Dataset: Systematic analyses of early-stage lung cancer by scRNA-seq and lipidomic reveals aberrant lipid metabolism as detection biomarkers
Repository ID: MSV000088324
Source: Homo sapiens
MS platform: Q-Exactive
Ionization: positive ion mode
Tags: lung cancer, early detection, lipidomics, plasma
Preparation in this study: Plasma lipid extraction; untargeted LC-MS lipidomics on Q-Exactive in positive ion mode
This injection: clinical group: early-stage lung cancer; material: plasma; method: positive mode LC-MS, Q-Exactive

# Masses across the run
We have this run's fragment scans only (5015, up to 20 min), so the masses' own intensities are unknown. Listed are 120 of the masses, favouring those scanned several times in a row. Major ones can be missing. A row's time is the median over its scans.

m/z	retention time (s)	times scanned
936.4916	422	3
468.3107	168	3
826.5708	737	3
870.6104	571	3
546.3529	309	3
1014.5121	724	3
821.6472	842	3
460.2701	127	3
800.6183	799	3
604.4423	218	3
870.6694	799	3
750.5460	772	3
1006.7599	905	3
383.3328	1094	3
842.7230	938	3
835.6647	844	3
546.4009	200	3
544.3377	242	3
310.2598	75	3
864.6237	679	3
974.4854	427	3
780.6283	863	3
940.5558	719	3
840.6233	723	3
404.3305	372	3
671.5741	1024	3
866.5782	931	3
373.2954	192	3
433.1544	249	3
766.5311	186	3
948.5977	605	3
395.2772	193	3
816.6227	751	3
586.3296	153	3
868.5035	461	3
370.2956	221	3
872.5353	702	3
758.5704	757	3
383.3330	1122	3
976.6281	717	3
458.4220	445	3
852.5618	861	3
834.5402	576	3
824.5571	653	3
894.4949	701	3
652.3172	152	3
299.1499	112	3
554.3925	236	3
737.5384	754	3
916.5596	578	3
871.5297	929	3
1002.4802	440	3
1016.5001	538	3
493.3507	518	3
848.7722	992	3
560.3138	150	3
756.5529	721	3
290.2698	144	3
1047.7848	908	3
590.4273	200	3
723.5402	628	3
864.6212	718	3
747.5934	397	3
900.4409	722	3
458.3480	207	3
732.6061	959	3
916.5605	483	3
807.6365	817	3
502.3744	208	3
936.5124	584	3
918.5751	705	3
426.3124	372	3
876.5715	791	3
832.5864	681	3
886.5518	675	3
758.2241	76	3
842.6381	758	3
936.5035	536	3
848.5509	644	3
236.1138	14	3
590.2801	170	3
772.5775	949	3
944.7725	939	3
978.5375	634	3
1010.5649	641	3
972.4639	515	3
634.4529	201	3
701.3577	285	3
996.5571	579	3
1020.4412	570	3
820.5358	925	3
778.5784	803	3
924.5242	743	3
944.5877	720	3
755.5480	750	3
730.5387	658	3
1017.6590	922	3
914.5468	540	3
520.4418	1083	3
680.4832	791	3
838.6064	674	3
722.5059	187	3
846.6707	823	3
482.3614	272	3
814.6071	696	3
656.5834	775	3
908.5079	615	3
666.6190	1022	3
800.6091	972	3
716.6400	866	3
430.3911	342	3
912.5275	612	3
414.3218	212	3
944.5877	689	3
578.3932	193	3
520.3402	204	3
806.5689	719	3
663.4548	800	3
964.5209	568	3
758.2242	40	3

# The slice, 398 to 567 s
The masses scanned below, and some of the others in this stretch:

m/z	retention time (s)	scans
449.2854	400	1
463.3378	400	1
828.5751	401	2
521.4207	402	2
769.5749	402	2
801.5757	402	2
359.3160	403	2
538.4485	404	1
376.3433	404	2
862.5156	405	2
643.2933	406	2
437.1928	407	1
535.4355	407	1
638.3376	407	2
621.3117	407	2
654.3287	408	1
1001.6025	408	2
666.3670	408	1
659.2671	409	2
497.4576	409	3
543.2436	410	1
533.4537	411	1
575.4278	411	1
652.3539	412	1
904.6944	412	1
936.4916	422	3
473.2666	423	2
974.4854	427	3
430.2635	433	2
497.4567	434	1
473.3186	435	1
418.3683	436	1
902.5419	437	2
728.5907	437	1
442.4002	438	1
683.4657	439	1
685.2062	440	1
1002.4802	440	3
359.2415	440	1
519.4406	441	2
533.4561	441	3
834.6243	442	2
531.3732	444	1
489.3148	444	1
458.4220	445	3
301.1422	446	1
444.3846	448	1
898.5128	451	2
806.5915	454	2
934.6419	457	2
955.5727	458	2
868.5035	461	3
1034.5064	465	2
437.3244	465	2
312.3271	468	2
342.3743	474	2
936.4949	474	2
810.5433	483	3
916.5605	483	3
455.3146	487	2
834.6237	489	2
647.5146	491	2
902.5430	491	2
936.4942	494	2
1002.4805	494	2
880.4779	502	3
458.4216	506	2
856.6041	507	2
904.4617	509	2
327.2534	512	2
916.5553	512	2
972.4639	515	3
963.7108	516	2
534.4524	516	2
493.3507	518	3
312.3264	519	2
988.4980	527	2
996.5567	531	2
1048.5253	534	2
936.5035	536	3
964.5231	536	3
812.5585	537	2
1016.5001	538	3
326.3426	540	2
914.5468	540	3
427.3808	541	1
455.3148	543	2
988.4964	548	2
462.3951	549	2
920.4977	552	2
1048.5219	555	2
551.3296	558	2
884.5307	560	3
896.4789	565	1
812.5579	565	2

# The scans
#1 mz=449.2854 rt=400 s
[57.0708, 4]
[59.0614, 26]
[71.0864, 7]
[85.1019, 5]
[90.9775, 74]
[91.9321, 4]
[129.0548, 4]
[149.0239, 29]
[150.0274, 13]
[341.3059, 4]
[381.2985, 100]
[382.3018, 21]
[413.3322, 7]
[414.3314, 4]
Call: Low-mass fragments fit 85.1019 C6H13+, 71.0864 C5H11+, 59.0614 C2H7N2+.

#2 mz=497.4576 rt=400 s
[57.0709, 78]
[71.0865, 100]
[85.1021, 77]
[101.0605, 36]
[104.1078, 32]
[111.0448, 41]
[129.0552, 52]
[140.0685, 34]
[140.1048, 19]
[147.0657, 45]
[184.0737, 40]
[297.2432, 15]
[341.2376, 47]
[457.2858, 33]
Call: Low-mass fragments fit 104.1078 C5H14NO+, 85.1021 C6H13+, 71.0865 C5H11+, 57.0709 C4H9+.

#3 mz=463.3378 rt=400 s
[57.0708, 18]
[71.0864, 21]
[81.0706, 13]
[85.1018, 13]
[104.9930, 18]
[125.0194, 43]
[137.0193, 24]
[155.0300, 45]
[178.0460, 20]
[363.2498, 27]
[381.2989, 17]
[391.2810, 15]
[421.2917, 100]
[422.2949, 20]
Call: Precursor loses C3H6 to 421.2917. Low-mass fragments fit 85.1018 C6H13+, 81.0706 C6H9+, 71.0864 C5H11+, 57.0708 C4H9+.

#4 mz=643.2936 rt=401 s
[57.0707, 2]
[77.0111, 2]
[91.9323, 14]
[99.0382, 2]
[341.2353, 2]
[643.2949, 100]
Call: Tentative composition C33H50NaO7P2+. This ion alone may not settle the call.

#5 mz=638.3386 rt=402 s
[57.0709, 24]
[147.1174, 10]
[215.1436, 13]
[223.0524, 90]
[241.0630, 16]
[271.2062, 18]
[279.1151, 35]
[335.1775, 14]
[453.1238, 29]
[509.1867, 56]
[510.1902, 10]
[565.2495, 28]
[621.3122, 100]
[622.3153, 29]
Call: Tentatively CC(C)(C)c1ccc(OP2OCC3(CO2)COP(=O)(Oc2ccc(C(C)(C)C)cc2C(C)(C)C)OC3)c(C(C)(C)C)c1 (C33H50O7P2, [M+NH4]+).
Structure candidates for C33H50O7P2 [M+NH4]+, most likely first: 0.55 CC(C)(C)c1ccc(OP2OCC3(CO2)COP(=O)(Oc2ccc(C(C)(C)C)cc2C(C)(C)C)OC3)c(C(C)(C)C)c1 | 0.45 none of these
Peak formulas, by exact mass: 57.0709 = C4H9+ | 147.1174 = C11H15+ | 215.1436 = C15H19O+ | 241.0630 = C11H14O4P+ | 271.2062 = C19H27O+ | 453.1238 = C21H27O7P2+ | 509.1867 = C25H35O7P2+ | 565.2495 = C29H43O7P2+ (loss of C4H11N) | 621.3122 = C33H51O7P2+ (loss of NH3)

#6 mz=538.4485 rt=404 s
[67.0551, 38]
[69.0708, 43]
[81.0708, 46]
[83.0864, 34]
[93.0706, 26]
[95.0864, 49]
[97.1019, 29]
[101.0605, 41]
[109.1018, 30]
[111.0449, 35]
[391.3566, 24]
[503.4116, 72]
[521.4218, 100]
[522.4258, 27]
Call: Ion C32H60NO5+, likely [M+NH4]+ of C32H56O5; structure open. A better scan would help confirm this.
Peak formulas, by exact mass: 67.0551 = C5H7+ | 69.0708 = C5H9+ | 81.0708 = C6H9+ | 83.0864 = C6H11+ | 93.0706 = C7H9+ | 95.0864 = C7H11+ | 97.1019 = C7H13+ | 101.0605 = C5H9O2+ | 109.1018 = C8H13+ | 111.0449 = C6H7O2+ | 391.3566 = C26H47O2+ | 503.4116 = C32H55O4+ (loss of H2O + NH3) | 521.4218 = C32H57O5+ (loss of NH3)

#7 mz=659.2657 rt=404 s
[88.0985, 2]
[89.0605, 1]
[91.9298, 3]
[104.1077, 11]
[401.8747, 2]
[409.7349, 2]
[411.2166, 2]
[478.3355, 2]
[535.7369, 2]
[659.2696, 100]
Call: Appears at about the same time as scan 5, and the two masses fit one molecule, C33H50O7P2, as [M+NH4]+ there and [M+K]+ here. That would make the ion C33H50KO7P2+.

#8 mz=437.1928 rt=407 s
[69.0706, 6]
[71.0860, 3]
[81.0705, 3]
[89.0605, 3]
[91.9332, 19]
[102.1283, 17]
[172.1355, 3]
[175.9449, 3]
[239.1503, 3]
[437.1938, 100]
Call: Low-mass fragments fit 172.1355 C9H18NO2+, 102.1283 C6H16N+, 89.0605 C4H9O2+, 81.0705 C6H9+, 71.0860 C5H11+, 69.0706 C5H9+.

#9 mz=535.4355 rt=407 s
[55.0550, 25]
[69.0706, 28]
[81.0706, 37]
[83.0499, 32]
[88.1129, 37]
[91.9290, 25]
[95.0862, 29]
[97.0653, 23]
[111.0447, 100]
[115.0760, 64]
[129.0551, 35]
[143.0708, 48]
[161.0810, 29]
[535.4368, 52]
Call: Low-mass fragments fit 95.0862 C7H11+, 88.1129 C5H14N+, 81.0706 C6H9+, 69.0706 C5H9+, 55.0550 C4H7+.

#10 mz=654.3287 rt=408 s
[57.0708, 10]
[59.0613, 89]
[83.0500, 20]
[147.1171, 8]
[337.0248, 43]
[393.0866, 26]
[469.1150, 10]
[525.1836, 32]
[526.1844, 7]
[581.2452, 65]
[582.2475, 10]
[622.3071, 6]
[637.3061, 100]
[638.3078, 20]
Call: Tentatively CC(C)(C)c1ccc(OP2(=O)OCC3(CO2)COP(=O)(Oc2ccc(C(C)(C)C)cc2C(C)(C)C)OC3)c(C(C)(C)C)c1 (C33H50O8P2, [M+NH4]+). A better scan would help confirm this.
Structure candidates for C33H50O8P2 [M+NH4]+, most likely first: 0.59 CC(C)(C)c1ccc(OP2(=O)OCC3(CO2)COP(=O)(Oc2ccc(C(C)(C)C)cc2C(C)(C)C)OC3)c(C(C)(C)C)c1 | 0.41 none of these
Peak formulas, by exact mass: 57.0708 = C4H9+ | 83.0500 = C5H7O+ | 147.1171 = C11H15+ | 393.0866 = C15H23O8P2+ | 525.1836 = C25H35O8P2+ | 581.2452 = C29H43O8P2+ (loss of C4H11N) | 622.3071 = C32H50NO7P2+ (loss of CH4O) | 637.3061 = C33H51O8P2+ (loss of NH3)

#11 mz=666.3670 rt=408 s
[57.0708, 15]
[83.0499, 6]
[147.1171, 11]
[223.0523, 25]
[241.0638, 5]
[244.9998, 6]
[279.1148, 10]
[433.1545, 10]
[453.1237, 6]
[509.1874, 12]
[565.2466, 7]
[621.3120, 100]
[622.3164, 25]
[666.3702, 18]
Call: Precursor loses C2H7N to 621.3120. Low-mass fragments fit 57.0708 C4H9+.

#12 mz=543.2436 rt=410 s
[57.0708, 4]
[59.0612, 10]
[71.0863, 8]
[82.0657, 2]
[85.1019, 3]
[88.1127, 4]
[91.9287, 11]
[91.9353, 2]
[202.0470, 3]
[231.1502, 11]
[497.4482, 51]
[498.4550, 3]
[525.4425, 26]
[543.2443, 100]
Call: Low-mass fragments fit 88.1127 C5H14N+, 85.1019 C6H13+, 71.0863 C5H11+, 59.0612 C2H7N2+, 57.0708 C4H9+.

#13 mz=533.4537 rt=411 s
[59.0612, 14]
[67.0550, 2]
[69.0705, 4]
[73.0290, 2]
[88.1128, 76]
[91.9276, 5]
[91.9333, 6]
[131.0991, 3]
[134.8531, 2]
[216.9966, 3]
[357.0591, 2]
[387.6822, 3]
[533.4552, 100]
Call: Ion formula C32H62NaO4+; adduct and structure open. This ion alone may not settle the call.

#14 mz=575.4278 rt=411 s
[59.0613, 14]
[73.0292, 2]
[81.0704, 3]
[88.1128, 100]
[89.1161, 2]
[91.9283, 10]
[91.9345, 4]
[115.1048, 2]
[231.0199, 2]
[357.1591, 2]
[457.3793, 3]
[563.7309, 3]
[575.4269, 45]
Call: Low-mass fragments fit 88.1128 C5H14N+, 59.0613 C2H7N2+. Formula candidates: C30H59N2O8+ 0.11.

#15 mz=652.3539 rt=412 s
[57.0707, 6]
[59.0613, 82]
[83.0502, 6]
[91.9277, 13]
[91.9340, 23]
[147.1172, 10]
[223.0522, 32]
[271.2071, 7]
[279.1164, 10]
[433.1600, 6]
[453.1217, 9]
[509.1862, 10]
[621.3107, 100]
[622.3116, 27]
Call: Low-mass fragments fit 83.0502 C5H7O+, 59.0613 C2H7N2+, 57.0707 C4H9+.

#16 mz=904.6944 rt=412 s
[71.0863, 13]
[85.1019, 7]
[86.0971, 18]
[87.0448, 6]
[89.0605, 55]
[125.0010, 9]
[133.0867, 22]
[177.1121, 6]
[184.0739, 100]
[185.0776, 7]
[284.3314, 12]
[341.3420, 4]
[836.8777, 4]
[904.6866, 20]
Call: Low-mass fragments fit 89.0605 C4H9O2+, 87.0448 C4H7O2+, 86.0971 C5H12N+, 85.1019 C6H13+, 71.0863 C5H11+.

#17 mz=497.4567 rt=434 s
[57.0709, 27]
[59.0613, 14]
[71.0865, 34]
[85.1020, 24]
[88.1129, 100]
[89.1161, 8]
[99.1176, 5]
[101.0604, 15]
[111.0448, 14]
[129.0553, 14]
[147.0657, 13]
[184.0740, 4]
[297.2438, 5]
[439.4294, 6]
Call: Ion formula C31H61O4+; adduct and structure open. Likely class: Fatty Acyls.
Peak formulas, by exact mass: 57.0709 = C4H9+ | 71.0865 = C5H11+ | 85.1020 = C6H13+ | 99.1176 = C7H15+ | 101.0604 = C5H9O2+ | 111.0448 = C6H7O2+ | 129.0553 = C6H9O3+ | 147.0657 = C6H11O4+ | 297.2438 = C18H33O3+

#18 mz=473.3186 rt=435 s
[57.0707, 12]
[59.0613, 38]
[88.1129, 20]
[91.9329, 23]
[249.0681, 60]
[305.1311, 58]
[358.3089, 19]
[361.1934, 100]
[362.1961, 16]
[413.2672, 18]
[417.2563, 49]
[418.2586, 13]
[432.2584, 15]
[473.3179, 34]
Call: Ion C29H46O3P+, likely [M+H]+ of C29H45O3P; structure open. Likely class: Benzene and substituted derivatives. A better scan would help confirm this.
Structure candidates for C29H45O3P [M+H]+, most likely first: 0.22 CC(C)(C)c1ccc(OP(C)(=O)Oc2ccc(C(C)(C)C)cc2C(C)(C)C)c(C(C)(C)C)c1 | 0.12 bis(2,4-ditert-butylphenyl) methyl phosphite, COP(Oc1ccc(C(C)(C)C)cc1C(C)(C)C)Oc1ccc(C(C)(C)C)cc1C(C)(C)C | 0.10 Cc1cc(C(C)(C)C)c(OP(O)Oc2ccc(C(C)(C)C)cc2C(C)(C)C)c(C(C)(C)C)c1 | 0.56 none of these
Peak formulas, by exact mass: 57.0707 = C4H9+ | 249.0681 = C13H14O3P+ | 305.1311 = C17H22O3P+ | 361.1934 = C21H30O3P+ | 417.2563 = C25H38O3P+ (loss of C4H8) | 473.3179 = C29H46O3P+ precursor

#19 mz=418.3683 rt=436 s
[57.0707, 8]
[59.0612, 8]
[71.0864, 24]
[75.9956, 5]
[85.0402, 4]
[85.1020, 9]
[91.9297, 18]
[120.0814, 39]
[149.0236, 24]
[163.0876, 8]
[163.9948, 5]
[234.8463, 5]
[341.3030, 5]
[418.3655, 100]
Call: Low-mass fragments fit 120.0814 C8H10N+, 85.1020 C6H13+, 85.0402 C3H5N2O+, 71.0864 C5H11+, 59.0612 C2H7N2+, 57.0707 C4H9+.

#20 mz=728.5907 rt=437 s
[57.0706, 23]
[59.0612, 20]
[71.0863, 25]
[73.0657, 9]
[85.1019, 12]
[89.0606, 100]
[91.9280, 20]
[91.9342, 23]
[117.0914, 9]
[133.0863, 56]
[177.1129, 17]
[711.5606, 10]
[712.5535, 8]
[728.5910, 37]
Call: [M+NH4]+ of C38H78O11; a weak lead is CCCCCCCCCCCCCCCCCCOCCOCCOCCOCCOCCOCCOCCOCCOCCOCCO or something close to it. Likely class: Organooxygen compounds.
Peak formulas, by exact mass: 57.0706 = C4H9+ | 71.0863 = C5H11+ | 73.0657 = C4H9O+ | 85.1019 = C6H13+ | 117.0914 = C6H13O2+ | 728.5910 = C38H82NO11+ precursor

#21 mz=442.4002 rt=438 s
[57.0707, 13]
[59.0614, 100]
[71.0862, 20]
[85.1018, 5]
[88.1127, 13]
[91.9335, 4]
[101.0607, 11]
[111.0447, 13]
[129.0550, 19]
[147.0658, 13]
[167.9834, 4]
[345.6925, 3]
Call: Tentative composition C27H53O4+. What was isolated is the M+1 isotope of that ion.

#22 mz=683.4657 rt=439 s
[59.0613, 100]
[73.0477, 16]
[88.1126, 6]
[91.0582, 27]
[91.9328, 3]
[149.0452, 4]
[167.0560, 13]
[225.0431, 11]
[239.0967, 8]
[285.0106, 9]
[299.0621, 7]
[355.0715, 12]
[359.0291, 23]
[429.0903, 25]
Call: Likely siloxane background ion.

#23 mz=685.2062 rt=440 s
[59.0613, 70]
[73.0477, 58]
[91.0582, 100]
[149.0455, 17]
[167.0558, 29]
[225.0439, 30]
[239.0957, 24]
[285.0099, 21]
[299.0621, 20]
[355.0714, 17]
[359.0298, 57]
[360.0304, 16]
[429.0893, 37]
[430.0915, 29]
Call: Likely siloxane background ion.

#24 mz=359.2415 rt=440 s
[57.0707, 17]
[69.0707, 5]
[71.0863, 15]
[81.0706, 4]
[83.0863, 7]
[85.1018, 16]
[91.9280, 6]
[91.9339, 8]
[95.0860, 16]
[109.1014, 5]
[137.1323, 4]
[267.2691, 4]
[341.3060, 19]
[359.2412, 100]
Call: Ion C17H36NaO6+, likely [M+Na]+ of C17H36O6; structure open. Likely class: Organooxygen compounds. This ion alone may not settle the call.
Peak formulas, by exact mass: 57.0707 = C4H9+ | 69.0707 = C5H9+ | 71.0863 = C5H11+ | 81.0706 = C6H9+ | 83.0863 = C6H11+ | 85.1018 = C6H13+ | 95.0860 = C7H11+ | 109.1014 = C8H13+ | 137.1323 = C10H17+ | 359.2412 = C17H36NaO6+ precursor

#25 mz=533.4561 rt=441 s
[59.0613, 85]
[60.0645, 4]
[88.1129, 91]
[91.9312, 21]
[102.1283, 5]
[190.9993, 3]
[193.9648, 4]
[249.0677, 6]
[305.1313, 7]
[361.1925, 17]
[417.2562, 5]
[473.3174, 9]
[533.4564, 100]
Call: Ion formula C32H62NaO4+; adduct and structure open. This ion alone may not settle the call. Some main peaks are unassigned, so the spectrum may be mixed.

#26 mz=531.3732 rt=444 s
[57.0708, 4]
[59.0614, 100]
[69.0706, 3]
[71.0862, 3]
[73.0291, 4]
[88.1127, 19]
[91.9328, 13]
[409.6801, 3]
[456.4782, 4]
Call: Low-mass fragments fit 88.1127 C5H14N+, 59.0614 C2H7N2+.

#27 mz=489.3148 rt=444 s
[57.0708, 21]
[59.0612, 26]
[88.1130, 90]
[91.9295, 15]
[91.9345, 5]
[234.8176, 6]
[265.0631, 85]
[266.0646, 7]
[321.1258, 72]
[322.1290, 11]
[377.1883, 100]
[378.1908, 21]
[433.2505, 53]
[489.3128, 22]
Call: Ion C29H46O4P+, likely [M+H]+ of C29H45O4P; structure open. Likely class: Organic phosphoric acids and derivatives. A better scan would help confirm this.
Peak formulas, by exact mass: 57.0708 = C4H9+ | 265.0631 = C13H14O4P+ | 321.1258 = C17H22O4P+ | 377.1883 = C21H30O4P+ | 433.2505 = C25H38O4P+ (loss of C4H8) | 489.3128 = C29H46O4P+ precursor

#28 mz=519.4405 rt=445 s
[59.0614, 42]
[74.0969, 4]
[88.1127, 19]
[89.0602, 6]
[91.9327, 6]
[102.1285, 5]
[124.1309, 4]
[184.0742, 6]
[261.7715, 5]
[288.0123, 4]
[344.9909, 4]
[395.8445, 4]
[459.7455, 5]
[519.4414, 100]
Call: Ion formula C31H60NaO4+; adduct and structure open. This ion alone may not settle the call.

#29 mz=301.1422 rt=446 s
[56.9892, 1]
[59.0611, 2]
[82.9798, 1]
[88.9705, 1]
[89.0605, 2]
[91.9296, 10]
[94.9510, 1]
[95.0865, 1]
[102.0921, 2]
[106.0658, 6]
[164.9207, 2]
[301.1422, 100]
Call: Low-mass fragments fit 106.0658 C7H8N+, 95.0865 C7H11+, 89.0605 C4H9O2+, 59.0611 C2H7N2+.

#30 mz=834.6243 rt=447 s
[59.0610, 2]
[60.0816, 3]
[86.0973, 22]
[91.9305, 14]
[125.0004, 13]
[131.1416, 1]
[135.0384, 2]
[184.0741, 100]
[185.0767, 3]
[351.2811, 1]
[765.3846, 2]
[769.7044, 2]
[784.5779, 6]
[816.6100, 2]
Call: Tentatively the lipid PC 37:1;O2 (C45H88NO10P, [M+H]+).
Peak formulas, by exact mass: 86.0973 = C5H12N+ | 125.0004 = C2H6O4P+

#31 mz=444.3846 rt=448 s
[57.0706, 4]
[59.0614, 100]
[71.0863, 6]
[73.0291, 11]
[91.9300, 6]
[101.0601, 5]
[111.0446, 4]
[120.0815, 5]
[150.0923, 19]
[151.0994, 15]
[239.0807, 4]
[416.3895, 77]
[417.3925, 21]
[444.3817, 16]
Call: Precursor loses CO to 416.3895. Low-mass fragments fit 120.0815 C8H10N+, 73.0291 C3H5O2+, 71.0863 C5H11+, 59.0614 C2H7N2+.

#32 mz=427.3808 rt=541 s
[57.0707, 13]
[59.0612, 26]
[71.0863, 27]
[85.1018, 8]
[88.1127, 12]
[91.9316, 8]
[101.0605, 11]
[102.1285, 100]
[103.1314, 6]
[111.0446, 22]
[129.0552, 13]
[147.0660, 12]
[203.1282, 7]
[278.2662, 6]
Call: Low-mass fragments fit 102.1285 C6H16N+, 88.1127 C5H14N+, 85.1018 C6H13+, 71.0863 C5H11+, 59.0612 C2H7N2+, 57.0707 C4H9+. Formula candidates: C27H47N4+ 0.13.

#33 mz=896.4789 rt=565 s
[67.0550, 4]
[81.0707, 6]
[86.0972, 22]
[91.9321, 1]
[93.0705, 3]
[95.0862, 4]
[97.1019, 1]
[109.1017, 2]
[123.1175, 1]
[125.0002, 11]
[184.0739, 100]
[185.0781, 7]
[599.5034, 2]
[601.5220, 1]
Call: Low-mass fragments fit 86.0972 C5H12N+, 81.0707 C6H9+.

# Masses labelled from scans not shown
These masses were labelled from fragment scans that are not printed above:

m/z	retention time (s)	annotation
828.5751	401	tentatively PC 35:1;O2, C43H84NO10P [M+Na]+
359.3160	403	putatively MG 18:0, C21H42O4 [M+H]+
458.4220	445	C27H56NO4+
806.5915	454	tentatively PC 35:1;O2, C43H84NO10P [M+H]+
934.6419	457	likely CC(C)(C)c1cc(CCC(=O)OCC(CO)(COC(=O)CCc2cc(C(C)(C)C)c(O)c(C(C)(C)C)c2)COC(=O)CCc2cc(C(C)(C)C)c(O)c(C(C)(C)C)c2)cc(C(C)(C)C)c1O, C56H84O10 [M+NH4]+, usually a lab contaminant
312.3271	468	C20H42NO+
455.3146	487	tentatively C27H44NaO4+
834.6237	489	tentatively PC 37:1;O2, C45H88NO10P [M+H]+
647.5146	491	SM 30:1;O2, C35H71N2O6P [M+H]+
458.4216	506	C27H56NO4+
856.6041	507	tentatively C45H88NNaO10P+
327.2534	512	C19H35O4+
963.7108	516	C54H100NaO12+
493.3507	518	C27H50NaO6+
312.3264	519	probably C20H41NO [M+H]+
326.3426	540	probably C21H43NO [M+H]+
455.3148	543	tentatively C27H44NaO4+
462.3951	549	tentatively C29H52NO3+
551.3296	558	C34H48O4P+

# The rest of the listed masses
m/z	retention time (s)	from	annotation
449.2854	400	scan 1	unlabelled
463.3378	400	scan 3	unlabelled
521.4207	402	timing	probably [M+H]+ of the molecule that gives 538.4485 (C32H56O5)
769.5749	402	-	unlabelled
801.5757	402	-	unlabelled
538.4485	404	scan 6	probably C32H56O5 [M+NH4]+
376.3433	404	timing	probably [M+NH4]+ of the molecule that gives 359.3160 (putatively MG 18:0)
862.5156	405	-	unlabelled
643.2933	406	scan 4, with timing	probably [M+Na]+ of the molecule that gives 638.3376 (C33H50O7P2), usually a lab contaminant
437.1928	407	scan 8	unlabelled
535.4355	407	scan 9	unlabelled
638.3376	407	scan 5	tentatively CC(C)(C)c1ccc(OP2OCC3(CO2)COP(=O)(Oc2ccc(C(C)(C)C)cc2C(C)(C)C)OC3)c(C(C)(C)C)c1, C33H50O7P2 [M+NH4]+, usually a lab contaminant
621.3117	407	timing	probably [M+H]+ of the molecule that gives 638.3376 (C33H50O7P2), usually a lab contaminant
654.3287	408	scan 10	tentatively CC(C)(C)c1ccc(OP2(=O)OCC3(CO2)COP(=O)(Oc2ccc(C(C)(C)C)cc2C(C)(C)C)OC3)c(C(C)(C)C)c1, C33H50O8P2 [M+NH4]+, usually a lab contaminant
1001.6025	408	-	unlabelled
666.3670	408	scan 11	unlabelled
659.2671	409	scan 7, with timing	probably [M+K]+ of the molecule that gives 638.3376 (C33H50O7P2), usually a lab contaminant
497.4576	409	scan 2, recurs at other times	unlabelled (perhaps background, or a peak's tail)
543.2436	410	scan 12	unlabelled
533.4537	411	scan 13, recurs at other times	probably C32H62NaO4+ (perhaps background, or a peak's tail)
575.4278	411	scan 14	unlabelled
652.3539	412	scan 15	unlabelled
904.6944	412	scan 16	unlabelled
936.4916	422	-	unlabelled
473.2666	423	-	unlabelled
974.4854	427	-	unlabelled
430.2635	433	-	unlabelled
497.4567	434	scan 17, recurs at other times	C31H61O4+ (perhaps background, or a peak's tail)
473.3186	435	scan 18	probably C29H45O3P [M+H]+
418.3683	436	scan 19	unlabelled
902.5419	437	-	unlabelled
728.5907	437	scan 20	tentatively CCCCCCCCCCCCCCCCCCOCCOCCOCCOCCOCCOCCOCCOCCOCCOCCO or an isomer, C38H78O11 [M+NH4]+, usually a lab contaminant
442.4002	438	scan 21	perhaps an isotope peak of C27H53O4+
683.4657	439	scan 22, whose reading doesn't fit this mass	unlabelled
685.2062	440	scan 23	probably a siloxane background ion
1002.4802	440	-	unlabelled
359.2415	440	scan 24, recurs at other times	probably C17H36O6 [M+Na]+ (perhaps background, or a peak's tail)
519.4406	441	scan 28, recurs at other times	probably C31H60NaO4+ (perhaps background, or a peak's tail)
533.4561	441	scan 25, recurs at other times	probably C32H62NaO4+ (the spectrum may be mixed) (perhaps background, or a peak's tail)
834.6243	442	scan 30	tentatively PC 37:1;O2, C45H88NO10P [M+H]+
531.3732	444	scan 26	unlabelled
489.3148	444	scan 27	probably C29H45O4P [M+H]+
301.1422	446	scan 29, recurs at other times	unlabelled (perhaps background, or a peak's tail)
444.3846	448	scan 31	unlabelled
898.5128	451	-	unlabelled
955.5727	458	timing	probably [M+K]+ of the molecule that gives 934.6419 (C56H84O10), usually a lab contaminant
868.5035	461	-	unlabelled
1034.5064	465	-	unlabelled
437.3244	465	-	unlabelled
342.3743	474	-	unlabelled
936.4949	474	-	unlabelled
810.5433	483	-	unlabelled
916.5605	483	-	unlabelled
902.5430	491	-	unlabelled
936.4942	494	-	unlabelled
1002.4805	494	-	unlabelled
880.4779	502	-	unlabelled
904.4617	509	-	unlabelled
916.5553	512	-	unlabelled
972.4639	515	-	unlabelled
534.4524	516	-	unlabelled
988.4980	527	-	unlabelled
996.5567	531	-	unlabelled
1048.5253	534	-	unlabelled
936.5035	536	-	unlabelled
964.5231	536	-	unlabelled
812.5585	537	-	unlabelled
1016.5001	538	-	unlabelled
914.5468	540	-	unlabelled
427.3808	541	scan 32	unlabelled
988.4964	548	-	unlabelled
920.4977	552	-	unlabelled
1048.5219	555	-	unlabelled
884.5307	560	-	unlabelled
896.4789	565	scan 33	unlabelled
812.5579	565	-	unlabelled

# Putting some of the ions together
- At 403 s, 2 masses probably come from one molecule, putatively MG 18:0 (C21H42O4): 359.3160 [M+H]+ and 376.3433 [M+NH4]+.
- At 404 s, 2 masses probably come from one molecule, C32H56O5: 538.4485 [M+NH4]+ and 521.4207 [M+H]+.
- At 407 s, 4 masses probably come from one molecule, tentatively CC(C)(C)c1ccc(OP2OCC3(CO2)COP(=O)(Oc2ccc(C(C)(C)C)cc2C(C)(C)C)OC3)c(C(C)(C)C)c1 (C33H50O7P2), usually a lab contaminant: 638.3376 [M+NH4]+, 621.3117 [M+H]+, 643.2933 [M+Na]+ and 659.2671 [M+K]+.
- At 457 s, 2 masses probably come from one molecule, likely CC(C)(C)c1cc(CCC(=O)OCC(CO)(COC(=O)CCc2cc(C(C)(C)C)c(O)c(C(C)(C)C)c2)COC(=O)CCc2cc(C(C)(C)C)c(O)c(C(C)(C)C)c2)cc(C(C)(C)C)c1O (C56H84O10), usually a lab contaminant: 934.6419 [M+NH4]+ and 955.5727 [M+K]+.